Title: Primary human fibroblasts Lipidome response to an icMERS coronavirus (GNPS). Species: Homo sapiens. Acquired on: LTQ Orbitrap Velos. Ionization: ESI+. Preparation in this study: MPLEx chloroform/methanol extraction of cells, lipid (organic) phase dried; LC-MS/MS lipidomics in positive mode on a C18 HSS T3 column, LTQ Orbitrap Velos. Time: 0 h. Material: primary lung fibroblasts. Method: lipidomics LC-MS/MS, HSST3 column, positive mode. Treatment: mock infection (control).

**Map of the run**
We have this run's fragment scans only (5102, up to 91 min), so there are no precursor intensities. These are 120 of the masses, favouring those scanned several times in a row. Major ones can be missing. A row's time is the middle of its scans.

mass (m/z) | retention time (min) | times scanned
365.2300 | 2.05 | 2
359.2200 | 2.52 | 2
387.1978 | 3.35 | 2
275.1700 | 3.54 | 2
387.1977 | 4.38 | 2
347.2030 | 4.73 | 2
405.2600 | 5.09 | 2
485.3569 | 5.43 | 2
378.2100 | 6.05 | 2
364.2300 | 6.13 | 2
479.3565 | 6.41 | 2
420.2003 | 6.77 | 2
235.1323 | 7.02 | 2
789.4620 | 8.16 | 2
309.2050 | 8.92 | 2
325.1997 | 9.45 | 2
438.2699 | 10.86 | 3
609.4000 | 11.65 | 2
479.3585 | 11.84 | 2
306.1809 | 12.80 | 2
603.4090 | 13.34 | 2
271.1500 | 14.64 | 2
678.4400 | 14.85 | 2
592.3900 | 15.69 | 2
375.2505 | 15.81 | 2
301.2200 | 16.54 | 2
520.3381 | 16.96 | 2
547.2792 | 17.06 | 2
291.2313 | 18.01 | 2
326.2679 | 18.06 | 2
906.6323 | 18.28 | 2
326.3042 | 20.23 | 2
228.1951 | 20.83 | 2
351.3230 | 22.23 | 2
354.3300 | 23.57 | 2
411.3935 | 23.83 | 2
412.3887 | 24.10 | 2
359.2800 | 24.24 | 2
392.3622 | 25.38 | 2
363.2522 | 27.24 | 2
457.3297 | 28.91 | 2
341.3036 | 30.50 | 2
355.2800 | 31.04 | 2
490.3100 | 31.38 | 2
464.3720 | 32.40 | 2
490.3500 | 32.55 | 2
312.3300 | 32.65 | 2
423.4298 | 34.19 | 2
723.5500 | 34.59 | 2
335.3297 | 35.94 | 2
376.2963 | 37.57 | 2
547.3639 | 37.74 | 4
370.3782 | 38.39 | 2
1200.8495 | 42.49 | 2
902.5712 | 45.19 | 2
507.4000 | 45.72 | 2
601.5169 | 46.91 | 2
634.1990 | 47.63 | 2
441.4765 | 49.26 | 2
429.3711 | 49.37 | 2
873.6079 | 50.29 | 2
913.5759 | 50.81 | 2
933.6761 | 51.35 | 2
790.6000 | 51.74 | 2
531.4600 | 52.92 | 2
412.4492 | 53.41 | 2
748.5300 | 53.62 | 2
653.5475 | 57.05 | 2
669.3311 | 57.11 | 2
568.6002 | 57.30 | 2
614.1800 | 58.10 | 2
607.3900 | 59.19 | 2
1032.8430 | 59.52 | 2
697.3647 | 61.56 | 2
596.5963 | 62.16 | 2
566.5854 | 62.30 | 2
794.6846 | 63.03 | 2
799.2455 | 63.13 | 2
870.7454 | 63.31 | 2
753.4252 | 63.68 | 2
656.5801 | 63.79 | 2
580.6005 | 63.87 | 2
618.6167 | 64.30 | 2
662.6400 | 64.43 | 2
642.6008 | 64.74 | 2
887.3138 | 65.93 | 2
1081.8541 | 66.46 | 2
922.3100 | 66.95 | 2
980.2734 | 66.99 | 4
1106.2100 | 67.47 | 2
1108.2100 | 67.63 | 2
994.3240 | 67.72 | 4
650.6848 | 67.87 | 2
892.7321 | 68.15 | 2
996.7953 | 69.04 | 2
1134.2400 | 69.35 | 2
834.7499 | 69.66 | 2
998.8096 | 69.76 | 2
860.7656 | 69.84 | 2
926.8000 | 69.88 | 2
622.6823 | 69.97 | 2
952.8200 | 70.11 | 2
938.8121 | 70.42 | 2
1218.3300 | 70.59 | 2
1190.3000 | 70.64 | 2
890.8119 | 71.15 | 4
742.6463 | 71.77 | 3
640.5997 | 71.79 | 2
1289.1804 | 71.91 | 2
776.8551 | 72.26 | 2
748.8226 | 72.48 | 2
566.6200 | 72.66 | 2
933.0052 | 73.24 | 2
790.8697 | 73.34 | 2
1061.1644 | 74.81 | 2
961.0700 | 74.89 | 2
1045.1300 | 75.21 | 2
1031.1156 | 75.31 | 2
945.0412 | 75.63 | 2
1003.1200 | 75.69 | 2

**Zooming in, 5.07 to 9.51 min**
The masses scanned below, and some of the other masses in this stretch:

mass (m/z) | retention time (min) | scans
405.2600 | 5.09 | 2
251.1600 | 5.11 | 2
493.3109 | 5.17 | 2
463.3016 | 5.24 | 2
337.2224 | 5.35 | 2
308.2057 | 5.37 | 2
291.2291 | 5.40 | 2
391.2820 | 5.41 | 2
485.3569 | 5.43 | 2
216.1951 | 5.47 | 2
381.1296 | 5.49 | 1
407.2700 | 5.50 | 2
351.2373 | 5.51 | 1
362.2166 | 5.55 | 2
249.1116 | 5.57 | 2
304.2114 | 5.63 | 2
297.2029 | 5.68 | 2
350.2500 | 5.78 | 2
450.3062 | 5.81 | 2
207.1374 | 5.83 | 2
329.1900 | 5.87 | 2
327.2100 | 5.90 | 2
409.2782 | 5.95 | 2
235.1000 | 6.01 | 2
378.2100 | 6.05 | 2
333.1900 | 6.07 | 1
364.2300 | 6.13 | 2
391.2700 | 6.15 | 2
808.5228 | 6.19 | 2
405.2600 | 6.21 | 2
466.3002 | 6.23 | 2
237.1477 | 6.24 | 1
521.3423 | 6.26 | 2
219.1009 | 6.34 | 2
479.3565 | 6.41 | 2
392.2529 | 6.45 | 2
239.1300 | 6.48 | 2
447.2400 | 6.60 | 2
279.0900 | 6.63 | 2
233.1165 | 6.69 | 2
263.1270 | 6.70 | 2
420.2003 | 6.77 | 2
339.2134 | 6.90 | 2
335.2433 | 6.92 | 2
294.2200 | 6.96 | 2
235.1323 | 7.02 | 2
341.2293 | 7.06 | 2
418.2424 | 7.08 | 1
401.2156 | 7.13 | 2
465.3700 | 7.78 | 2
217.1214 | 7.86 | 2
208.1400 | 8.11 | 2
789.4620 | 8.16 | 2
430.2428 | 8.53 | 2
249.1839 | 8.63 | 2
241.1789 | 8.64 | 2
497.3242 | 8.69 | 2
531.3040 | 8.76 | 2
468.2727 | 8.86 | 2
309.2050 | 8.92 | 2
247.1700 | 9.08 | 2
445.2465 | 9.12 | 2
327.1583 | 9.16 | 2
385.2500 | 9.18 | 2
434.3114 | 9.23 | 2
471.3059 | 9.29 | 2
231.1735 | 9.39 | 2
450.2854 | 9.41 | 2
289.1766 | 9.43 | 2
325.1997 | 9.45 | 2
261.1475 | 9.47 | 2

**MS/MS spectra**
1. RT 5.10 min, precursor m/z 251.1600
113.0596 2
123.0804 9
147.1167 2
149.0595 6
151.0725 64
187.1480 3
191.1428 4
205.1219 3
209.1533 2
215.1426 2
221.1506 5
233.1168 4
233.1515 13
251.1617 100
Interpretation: No formula scored well. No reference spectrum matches.

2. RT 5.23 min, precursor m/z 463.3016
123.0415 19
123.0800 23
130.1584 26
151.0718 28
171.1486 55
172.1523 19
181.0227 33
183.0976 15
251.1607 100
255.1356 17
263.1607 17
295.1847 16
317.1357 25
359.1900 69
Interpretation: Small ions: 130.1584 C8H20N+. No formula scored well. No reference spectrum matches.

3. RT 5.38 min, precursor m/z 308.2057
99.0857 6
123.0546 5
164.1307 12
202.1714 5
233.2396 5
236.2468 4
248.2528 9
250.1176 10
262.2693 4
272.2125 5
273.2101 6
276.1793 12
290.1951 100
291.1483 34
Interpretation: Neutral losses: H2O to 290.1951, CH4O to 276.1793. No formula scored well. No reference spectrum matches.

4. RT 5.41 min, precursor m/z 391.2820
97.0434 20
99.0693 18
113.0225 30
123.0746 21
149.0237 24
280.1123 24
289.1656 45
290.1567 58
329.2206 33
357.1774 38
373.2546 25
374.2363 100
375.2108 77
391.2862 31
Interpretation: Best ion formula, uncertain: C24H39O4+. Much of the strong signal is not assigned to this ion.

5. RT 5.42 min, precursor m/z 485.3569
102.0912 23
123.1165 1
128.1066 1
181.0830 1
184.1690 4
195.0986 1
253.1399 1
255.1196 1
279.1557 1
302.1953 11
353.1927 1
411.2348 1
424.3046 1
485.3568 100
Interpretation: C26H49N2O6+; most likely C26H48N2O6 as [M+H]+. No structure assigned.
Peaks: 102.0912 C5H12NO+; 123.1165 C9H15+; 128.1066 C7H14NO+; 184.1690 C11H22NO+; 302.1953 C15H28NO5+ (loss of C11H21NO); 485.3568 precursor
Possible structures for C26H48N2O6 [M+H]+ (probability): CC1(C)CC(OC(=O)CCC(=O)OC2CC(C)(C)N(CCO)C(C)(C)C2)CC(C)(C)N1CCO: 49%; CCON1C(C)(C)CC(OC(=O)CCC(=O)OC2CC(C)(C)N(OCC)C(C)(C)C2)CC1(C)C: 8%; something else: 43%

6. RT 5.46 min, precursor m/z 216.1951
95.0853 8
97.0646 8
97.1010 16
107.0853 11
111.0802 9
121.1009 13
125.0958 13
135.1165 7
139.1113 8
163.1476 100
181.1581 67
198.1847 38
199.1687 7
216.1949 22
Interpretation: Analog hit: 3-hydroxylauric acid | CCCCCCCCCC(O)CC(=O)O | [M+H]+ | delta -0.9840 | +HN -O. Likely C12H25NO2, observed as [M+H]+. Reads as O replaced by NH (such as acid to amide). The link is tentative.
Peaks: 95.0853 C7H11+; 97.0646 C6H9O+; 97.1010 C7H13+ (loss of C5H13NO2); 107.0853 C8H11+; 111.0802 C7H11O+; 121.1009 C9H13+; 135.1165 C10H15+; 139.1113 C9H15O+; 163.1476 C12H19+ (loss of 2 H2O + NH3); 181.1581 C12H21O+ (loss of H2O + NH3); 198.1847 C12H24NO+ (loss of H2O); 199.1687 C12H23O2+ (loss of NH3); 216.1949 precursor

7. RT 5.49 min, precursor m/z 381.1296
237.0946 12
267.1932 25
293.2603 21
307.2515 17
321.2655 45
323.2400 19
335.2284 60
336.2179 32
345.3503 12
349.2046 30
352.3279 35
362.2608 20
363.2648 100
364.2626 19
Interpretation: Best ion formula, uncertain: C20H22NaO6+. Much of the strong signal is not assigned to this ion.

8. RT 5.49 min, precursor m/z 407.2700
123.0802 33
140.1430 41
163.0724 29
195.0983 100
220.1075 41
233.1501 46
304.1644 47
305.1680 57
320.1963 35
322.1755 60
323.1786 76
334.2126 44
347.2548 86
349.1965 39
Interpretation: Small ions: 140.1430 C9H18N+. No formula scored well. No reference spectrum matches.

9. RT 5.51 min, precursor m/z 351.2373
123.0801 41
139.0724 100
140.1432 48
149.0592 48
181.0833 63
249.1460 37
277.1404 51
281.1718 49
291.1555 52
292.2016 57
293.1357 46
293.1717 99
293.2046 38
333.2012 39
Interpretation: Best ion formula, uncertain: C17H35O7+. The call may need more than this one scan.

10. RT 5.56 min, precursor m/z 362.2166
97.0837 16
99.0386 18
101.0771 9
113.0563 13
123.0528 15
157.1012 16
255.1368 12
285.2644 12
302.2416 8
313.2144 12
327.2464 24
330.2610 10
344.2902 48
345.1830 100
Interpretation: Best ion formula, uncertain: C17H32NO7+. A better scan would help confirm this. Much of the strong signal is not assigned to this ion.

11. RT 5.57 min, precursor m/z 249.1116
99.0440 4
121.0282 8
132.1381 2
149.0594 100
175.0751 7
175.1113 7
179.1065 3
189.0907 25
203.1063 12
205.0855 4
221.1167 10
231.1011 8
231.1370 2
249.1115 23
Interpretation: Composition C14H17O4+; not identified further.
Peaks: 121.0282 C7H5O2+ (loss of C7H12O2); 149.0594 C9H9O2+ (loss of C5H8O2); 175.0751 C11H11O2+ (loss of C3H6O2); 175.1113 C12H15O+ (loss of C2H2O3); 189.0907 C12H13O2+ (loss of C2H4O2); 203.1063 C13H15O2+ (loss of CH2O2); 221.1167 C13H17O3+ (loss of CO); 231.1011 C14H15O3+ (loss of H2O); 249.1115 precursor

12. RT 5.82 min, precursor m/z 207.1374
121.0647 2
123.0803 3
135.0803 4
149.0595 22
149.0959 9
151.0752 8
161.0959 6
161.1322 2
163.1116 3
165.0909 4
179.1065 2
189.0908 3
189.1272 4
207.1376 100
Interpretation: Composition C13H19O2+; not identified further.
Peaks: 121.0647 C8H9O+ (loss of C5H10O); 123.0803 C8H11O+ (loss of C5H8O); 135.0803 C9H11O+ (loss of C4H8O); 149.0595 C9H9O2+ (loss of C4H10); 149.0959 C10H13O+ (loss of C3H6O); 151.0752 C9H11O2+ (loss of C4H8); 161.0959 C11H13O+ (loss of C2H6O); 161.1322 C12H17+ (loss of CH2O2); 163.1116 C11H15O+ (loss of C2H4O); 165.0909 C10H13O2+ (loss of C3H6); 179.1065 C11H15O2+ (loss of C2H4); 189.1272 C13H17O+ (loss of H2O); 207.1376 precursor

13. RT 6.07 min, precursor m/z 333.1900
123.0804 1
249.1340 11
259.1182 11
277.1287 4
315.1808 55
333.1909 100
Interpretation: C17H25N4O3+; most likely C17H24N4O3 as [M+H]+. No structure assigned.
Peaks: 249.1340 C12H17N4O2+ (loss of C5H8O); 259.1182 C13H15N4O2+ (loss of C4H10O); 277.1287 C13H17N4O3+ (loss of C4H8); 315.1808 C17H23N4O2+ (loss of H2O); 333.1909 precursor
Possible structures for C17H24N4O3 [M+H]+ (probability): CN(C)c1cc2c(cc1NC(=O)C(C)(C)C)n(C)c(=O)c(=O)n2C: 13%; CC(C)c1cnc2c(c1NC(=O)C(C)(C)C)c(=O)n(C)c(=O)n2C: 7%; CCCc1cnc2c(c1NC(=O)C(C)(C)C)c(=O)n(C)c(=O)n2C: 5%; something else: 75%

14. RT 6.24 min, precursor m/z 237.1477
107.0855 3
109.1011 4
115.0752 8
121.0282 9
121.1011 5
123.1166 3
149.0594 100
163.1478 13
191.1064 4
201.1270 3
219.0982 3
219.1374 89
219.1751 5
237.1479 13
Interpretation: Composition C14H21O3+; not identified further.
Peaks: 115.0752 C6H11O2+ (loss of C8H10O); 121.0282 C7H5O2+ (loss of C7H16O); 121.1011 C9H13+ (loss of C5H8O3); 149.0594 C9H9O2+ (loss of C5H12O); 163.1478 C12H19+ (loss of C2H2O3); 219.1374 C14H19O2+ (loss of H2O); 237.1479 precursor

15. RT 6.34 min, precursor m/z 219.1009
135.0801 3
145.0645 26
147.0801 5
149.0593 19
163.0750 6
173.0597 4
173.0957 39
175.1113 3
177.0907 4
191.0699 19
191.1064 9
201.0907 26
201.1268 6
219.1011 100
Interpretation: Composition C13H15O3+; not identified further.
Peaks: 135.0801 C9H11O+ (loss of C4H4O2); 145.0645 C10H9O+ (loss of C3H6O2); 147.0801 C10H11O+ (loss of C3H4O2); 149.0593 C9H9O2+ (loss of C4H6O); 163.0750 C10H11O2+ (loss of C3H4O); 173.0597 C11H9O2+ (loss of C2H6O); 173.0957 C12H13O+ (loss of CH2O2); 175.1113 C12H15O+ (loss of CO2); 177.0907 C11H13O2+ (loss of C2H2O); 191.0699 C11H11O3+ (loss of C2H4); 191.1064 C12H15O2+ (loss of CO); 201.0907 C13H13O2+ (loss of H2O); 219.1011 precursor

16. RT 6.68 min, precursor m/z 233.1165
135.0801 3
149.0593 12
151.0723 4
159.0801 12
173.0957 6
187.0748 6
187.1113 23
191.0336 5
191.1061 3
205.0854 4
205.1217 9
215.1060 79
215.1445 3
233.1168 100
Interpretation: Composition C14H17O3+; not identified further.
Peaks: 135.0801 C9H11O+ (loss of C5H6O2); 149.0593 C9H9O2+ (loss of C5H8O); 159.0801 C11H11O+ (loss of C3H6O2); 173.0957 C12H13O+ (loss of C2H4O2); 187.0748 C12H11O2+ (loss of C2H6O); 187.1113 C13H15O+ (loss of CH2O2); 191.1061 C12H15O2+ (loss of C2H2O); 205.0854 C12H13O3+ (loss of C2H4); 205.1217 C13H17O2+ (loss of CO); 215.1060 C14H15O2+ (loss of H2O); 233.1168 precursor

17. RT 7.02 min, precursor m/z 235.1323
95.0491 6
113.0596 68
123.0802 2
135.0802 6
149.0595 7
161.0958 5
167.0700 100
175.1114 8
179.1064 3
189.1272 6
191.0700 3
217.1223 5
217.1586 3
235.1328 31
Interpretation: Composition C14H19O3+; not identified further.
Peaks: 95.0491 C6H7O+ (loss of C8H12O2); 113.0596 C6H9O2+ (loss of C8H10O); 135.0802 C9H11O+ (loss of C5H8O2); 149.0595 C9H9O2+ (loss of C5H10O); 161.0958 C11H13O+ (loss of C3H6O2); 167.0700 C9H11O3+ (loss of C5H8); 175.1114 C12H15O+ (loss of C2H4O2); 189.1272 C13H17O+ (loss of CH2O2); 217.1223 C14H17O2+ (loss of H2O); 235.1328 precursor

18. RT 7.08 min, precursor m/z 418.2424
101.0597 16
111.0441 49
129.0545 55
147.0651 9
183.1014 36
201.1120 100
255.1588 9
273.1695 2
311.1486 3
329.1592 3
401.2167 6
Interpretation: Tentative: (AA-BD)2 cylic (C20H32O8, [M+NH4]+), O=C1CCCCC(=O)OCCCCOC(=O)CCCCC(=O)OCCCCO1, or a close isomer.
Peaks: 101.0597 C5H9O2+; 111.0441 C6H7O2+; 129.0545 C6H9O3+; 147.0651 C6H11O4+; 183.1014 C10H15O3+; 201.1120 C10H17O4+; 255.1588 C14H23O4+ (loss of C6H13NO4); 401.2167 C20H33O8+ (loss of NH3)

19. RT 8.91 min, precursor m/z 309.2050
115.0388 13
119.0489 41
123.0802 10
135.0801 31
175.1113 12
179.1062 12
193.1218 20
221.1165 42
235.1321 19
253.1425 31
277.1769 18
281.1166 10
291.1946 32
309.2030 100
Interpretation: Best ion formula, uncertain: C18H29O4+.
Peaks: 115.0388 C5H7O3+ (loss of C13H22O); 119.0489 C8H7O+ (loss of C10H22O3); 123.0802 C8H11O+ (loss of C10H18O3); 135.0801 C9H11O+ (loss of C9H18O3); 175.1113 C12H15O+ (loss of C6H14O3); 179.1062 C11H15O2+ (loss of C7H14O2); 193.1218 C12H17O2+ (loss of C6H12O2); 221.1165 C13H17O3+ (loss of C5H12O); 235.1321 C14H19O3+ (loss of C4H10O); 253.1425 C14H21O4+ (loss of C4H8); 291.1946 C18H27O3+ (loss of H2O); 309.2030 precursor

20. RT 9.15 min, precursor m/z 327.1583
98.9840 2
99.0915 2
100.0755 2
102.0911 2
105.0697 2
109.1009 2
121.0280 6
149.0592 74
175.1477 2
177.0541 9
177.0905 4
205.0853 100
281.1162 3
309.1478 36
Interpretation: C20H23O4+; most likely C20H22O4 as [M+H]+. No structure assigned.
Peaks: 121.0280 C7H5O2+; 149.0592 C9H9O2+ (loss of C11H14O2); 177.0541 C10H9O3+ (loss of C10H14O); 177.0905 C11H13O2+ (loss of C9H10O2); 205.0853 C12H13O3+ (loss of C8H10O); 309.1478 C20H21O3+ (loss of H2O)
Possible structures for C20H22O4 [M+H]+ (probability): CCOc1ccc(C(=O)CCC(=O)c2ccc(OCC)cc2)cc1 (in silico): 21%; something else: 79%

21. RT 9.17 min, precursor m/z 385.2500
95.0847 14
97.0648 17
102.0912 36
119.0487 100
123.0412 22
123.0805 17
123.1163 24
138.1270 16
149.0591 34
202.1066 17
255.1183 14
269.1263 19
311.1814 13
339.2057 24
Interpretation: Small ions: 138.1270 C9H16N+, 123.1163 C9H15+, 123.0805 C8H11O+, 97.0648 C6H9O+, 95.0847 C7H11+. Tentative formulas, best first: C20H37N2O3S+, score 0.18. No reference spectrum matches.

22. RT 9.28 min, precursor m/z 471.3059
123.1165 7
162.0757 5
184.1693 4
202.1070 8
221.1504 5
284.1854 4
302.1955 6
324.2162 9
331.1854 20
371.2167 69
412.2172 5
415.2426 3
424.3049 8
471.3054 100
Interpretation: Best ion formula, uncertain: C24H43N2O7+.
Peaks: 123.1165 C9H15+; 162.0757 C6H12NO4+; 184.1693 C11H22NO+; 202.1070 C9H16NO4+; 221.1504 C9H21N2O4+; 284.1854 C15H26NO4+ (loss of C9H17NO3); 302.1955 C15H28NO5+ (loss of C9H15NO2); 324.2162 C18H30NO4+ (loss of C6H13NO3); 331.1854 C15H27N2O6+ (loss of C9H16O); 371.2167 C18H31N2O6+ (loss of C6H12O); 415.2426 C20H35N2O7+ (loss of C4H8); 471.3054 precursor

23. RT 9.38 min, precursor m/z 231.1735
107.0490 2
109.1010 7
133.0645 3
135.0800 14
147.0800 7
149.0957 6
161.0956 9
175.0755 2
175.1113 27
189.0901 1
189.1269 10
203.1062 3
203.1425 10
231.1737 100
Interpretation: Composition C16H23O+; not identified further.
Peaks: 107.0490 C7H7O+ (loss of C9H16); 109.1010 C8H13+ (loss of C8H10O); 133.0645 C9H9O+ (loss of C7H14); 135.0800 C9H11O+ (loss of C7H12); 147.0800 C10H11O+ (loss of C6H12); 149.0957 C10H13O+ (loss of C6H10); 161.0956 C11H13O+ (loss of C5H10); 175.1113 C12H15O+ (loss of C4H8); 189.1269 C13H17O+ (loss of C3H6); 203.1425 C14H19O+ (loss of C2H4); 231.1737 precursor

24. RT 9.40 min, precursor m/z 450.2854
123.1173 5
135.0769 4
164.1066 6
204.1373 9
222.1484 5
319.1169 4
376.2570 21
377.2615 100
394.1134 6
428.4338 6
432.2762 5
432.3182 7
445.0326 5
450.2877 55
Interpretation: Tentative formulas, best first: C25H41ClN3O2+, score 0.09. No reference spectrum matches.

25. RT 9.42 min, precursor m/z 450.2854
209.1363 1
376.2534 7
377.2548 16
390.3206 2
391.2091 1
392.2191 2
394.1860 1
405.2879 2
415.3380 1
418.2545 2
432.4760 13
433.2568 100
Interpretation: Tentative formulas, best first: C25H40NO6+, score 0.24. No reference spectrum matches.

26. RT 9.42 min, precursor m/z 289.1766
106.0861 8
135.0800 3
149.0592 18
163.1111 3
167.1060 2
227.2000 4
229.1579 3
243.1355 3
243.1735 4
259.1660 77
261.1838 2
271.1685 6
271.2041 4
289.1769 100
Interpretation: Best ion formula, uncertain: C18H25O3+. The call may need more than this one scan.

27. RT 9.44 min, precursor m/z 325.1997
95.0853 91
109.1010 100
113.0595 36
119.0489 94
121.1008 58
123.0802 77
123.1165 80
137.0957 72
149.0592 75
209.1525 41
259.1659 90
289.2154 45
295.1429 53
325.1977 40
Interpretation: Best ion formula, uncertain: C18H29O5+. The call may need more than this one scan.
Peaks: 95.0853 C7H11+; 109.1010 C8H13+; 113.0595 C6H9O2+; 119.0489 C8H7O+; 121.1008 C9H13+; 123.0802 C8H11O+; 123.1165 C9H15+; 137.0957 C9H13O+ (loss of C9H16O4); 149.0592 C9H9O2+ (loss of C9H20O3); 209.1525 C13H21O2+ (loss of C5H8O3); 325.1977 precursor

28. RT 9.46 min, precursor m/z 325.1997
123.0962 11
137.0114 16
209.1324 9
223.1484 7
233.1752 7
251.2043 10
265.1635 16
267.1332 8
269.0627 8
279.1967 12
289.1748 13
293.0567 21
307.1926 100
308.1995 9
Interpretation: Best ion formula, uncertain: C18H29O5+.

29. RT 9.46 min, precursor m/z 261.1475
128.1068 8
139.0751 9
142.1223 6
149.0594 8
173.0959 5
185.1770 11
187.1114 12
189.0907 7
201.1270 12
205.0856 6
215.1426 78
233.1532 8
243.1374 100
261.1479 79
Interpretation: C16H21O3+; most likely C16H20O3 as [M+H]+. No structure assigned.
Peaks: 139.0751 C8H11O2+ (loss of C8H10O); 149.0594 C9H9O2+ (loss of C7H12O); 173.0959 C12H13O+ (loss of C4H8O2); 187.1114 C13H15O+ (loss of C3H6O2); 189.0907 C12H13O2+ (loss of C4H8O); 201.1270 C14H17O+ (loss of C2H4O2); 205.0856 C12H13O3+ (loss of C4H8); 215.1426 C15H19O+ (loss of CH2O2); 233.1532 C15H21O2+ (loss of CO); 243.1374 C16H19O2+ (loss of H2O); 261.1479 precursor

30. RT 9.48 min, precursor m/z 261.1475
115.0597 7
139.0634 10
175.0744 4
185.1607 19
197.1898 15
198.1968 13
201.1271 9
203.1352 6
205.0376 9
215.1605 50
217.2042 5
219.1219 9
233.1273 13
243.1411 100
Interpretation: Best ion formula, uncertain: C16H21O3+. Much of the strong signal is not assigned to this ion.

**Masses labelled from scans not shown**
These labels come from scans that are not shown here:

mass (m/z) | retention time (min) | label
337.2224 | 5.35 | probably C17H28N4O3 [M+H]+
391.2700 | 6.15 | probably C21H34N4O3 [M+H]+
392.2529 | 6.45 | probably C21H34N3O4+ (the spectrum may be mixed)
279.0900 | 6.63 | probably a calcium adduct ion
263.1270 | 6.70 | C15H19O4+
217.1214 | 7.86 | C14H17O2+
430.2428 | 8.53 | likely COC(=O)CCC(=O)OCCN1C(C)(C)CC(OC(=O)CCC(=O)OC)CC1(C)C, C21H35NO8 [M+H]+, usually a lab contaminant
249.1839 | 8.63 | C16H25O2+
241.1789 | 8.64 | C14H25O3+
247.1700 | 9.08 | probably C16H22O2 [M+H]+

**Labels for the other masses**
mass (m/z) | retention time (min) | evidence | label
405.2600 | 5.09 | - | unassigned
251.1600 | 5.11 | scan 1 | unassigned
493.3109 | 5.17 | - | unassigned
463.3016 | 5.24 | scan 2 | unassigned
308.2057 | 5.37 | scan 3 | unassigned
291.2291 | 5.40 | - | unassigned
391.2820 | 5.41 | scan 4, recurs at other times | tentatively C24H39O4+ (the spectrum may be mixed) (perhaps background, or a peak's tail)
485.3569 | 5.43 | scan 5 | probably C26H48N2O6 [M+H]+
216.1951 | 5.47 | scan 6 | probably C12H25NO2 [M+H]+
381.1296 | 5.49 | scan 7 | tentatively C20H22NaO6+ (the spectrum may be mixed)
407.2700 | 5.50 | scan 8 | unassigned
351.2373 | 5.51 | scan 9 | tentatively C17H35O7+
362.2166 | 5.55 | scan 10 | tentatively C17H32NO7+ (the spectrum may be mixed)
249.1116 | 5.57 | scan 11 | C14H17O4+
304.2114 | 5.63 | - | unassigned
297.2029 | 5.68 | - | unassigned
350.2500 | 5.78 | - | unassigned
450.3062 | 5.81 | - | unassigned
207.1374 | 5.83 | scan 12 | C13H19O2+
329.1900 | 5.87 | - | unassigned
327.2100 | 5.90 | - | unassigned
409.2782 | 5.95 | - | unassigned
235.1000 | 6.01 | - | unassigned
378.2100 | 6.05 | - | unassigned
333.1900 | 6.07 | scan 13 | probably C17H24N4O3 [M+H]+
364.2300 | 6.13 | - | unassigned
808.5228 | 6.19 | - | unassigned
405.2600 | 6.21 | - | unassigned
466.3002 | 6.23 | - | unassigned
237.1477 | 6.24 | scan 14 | C14H21O3+
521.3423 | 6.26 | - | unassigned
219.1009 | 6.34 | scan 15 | C13H15O3+
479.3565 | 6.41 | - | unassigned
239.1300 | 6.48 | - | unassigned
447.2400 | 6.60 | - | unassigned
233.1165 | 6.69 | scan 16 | C14H17O3+
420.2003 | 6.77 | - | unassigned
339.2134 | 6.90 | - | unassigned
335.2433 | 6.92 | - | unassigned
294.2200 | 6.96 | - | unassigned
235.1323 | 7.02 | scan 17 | C14H19O3+
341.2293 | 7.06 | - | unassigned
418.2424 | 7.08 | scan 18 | tentatively (AA-BD)2 cylic or an isomer, C20H32O8 [M+NH4]+, usually a lab contaminant
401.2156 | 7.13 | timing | probably [M+H]+ of the molecule that gives 418.2424 (tentatively (AA-BD)2 cylic or an isomer), usually a lab contaminant
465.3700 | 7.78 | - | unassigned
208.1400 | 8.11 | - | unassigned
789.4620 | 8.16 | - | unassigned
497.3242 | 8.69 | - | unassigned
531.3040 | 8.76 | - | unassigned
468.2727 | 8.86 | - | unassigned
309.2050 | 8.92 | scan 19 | tentatively C18H29O4+
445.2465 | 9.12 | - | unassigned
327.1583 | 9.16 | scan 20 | probably C20H22O4 [M+H]+
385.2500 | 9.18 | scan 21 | unassigned
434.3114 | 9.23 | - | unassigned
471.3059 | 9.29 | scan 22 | tentatively C24H43N2O7+
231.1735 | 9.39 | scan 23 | C16H23O+
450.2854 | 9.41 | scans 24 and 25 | unassigned
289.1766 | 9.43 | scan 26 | tentatively C18H25O3+
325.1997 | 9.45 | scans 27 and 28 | tentatively C18H29O5+
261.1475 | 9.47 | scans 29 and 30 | probably C16H20O3 [M+H]+

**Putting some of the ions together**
- At 7.08 min, 2 masses probably come from one molecule, tentatively (AA-BD)2 cylic or an isomer (C20H32O8), usually a lab contaminant: 418.2424 [M+NH4]+ and 401.2156 [M+H]+.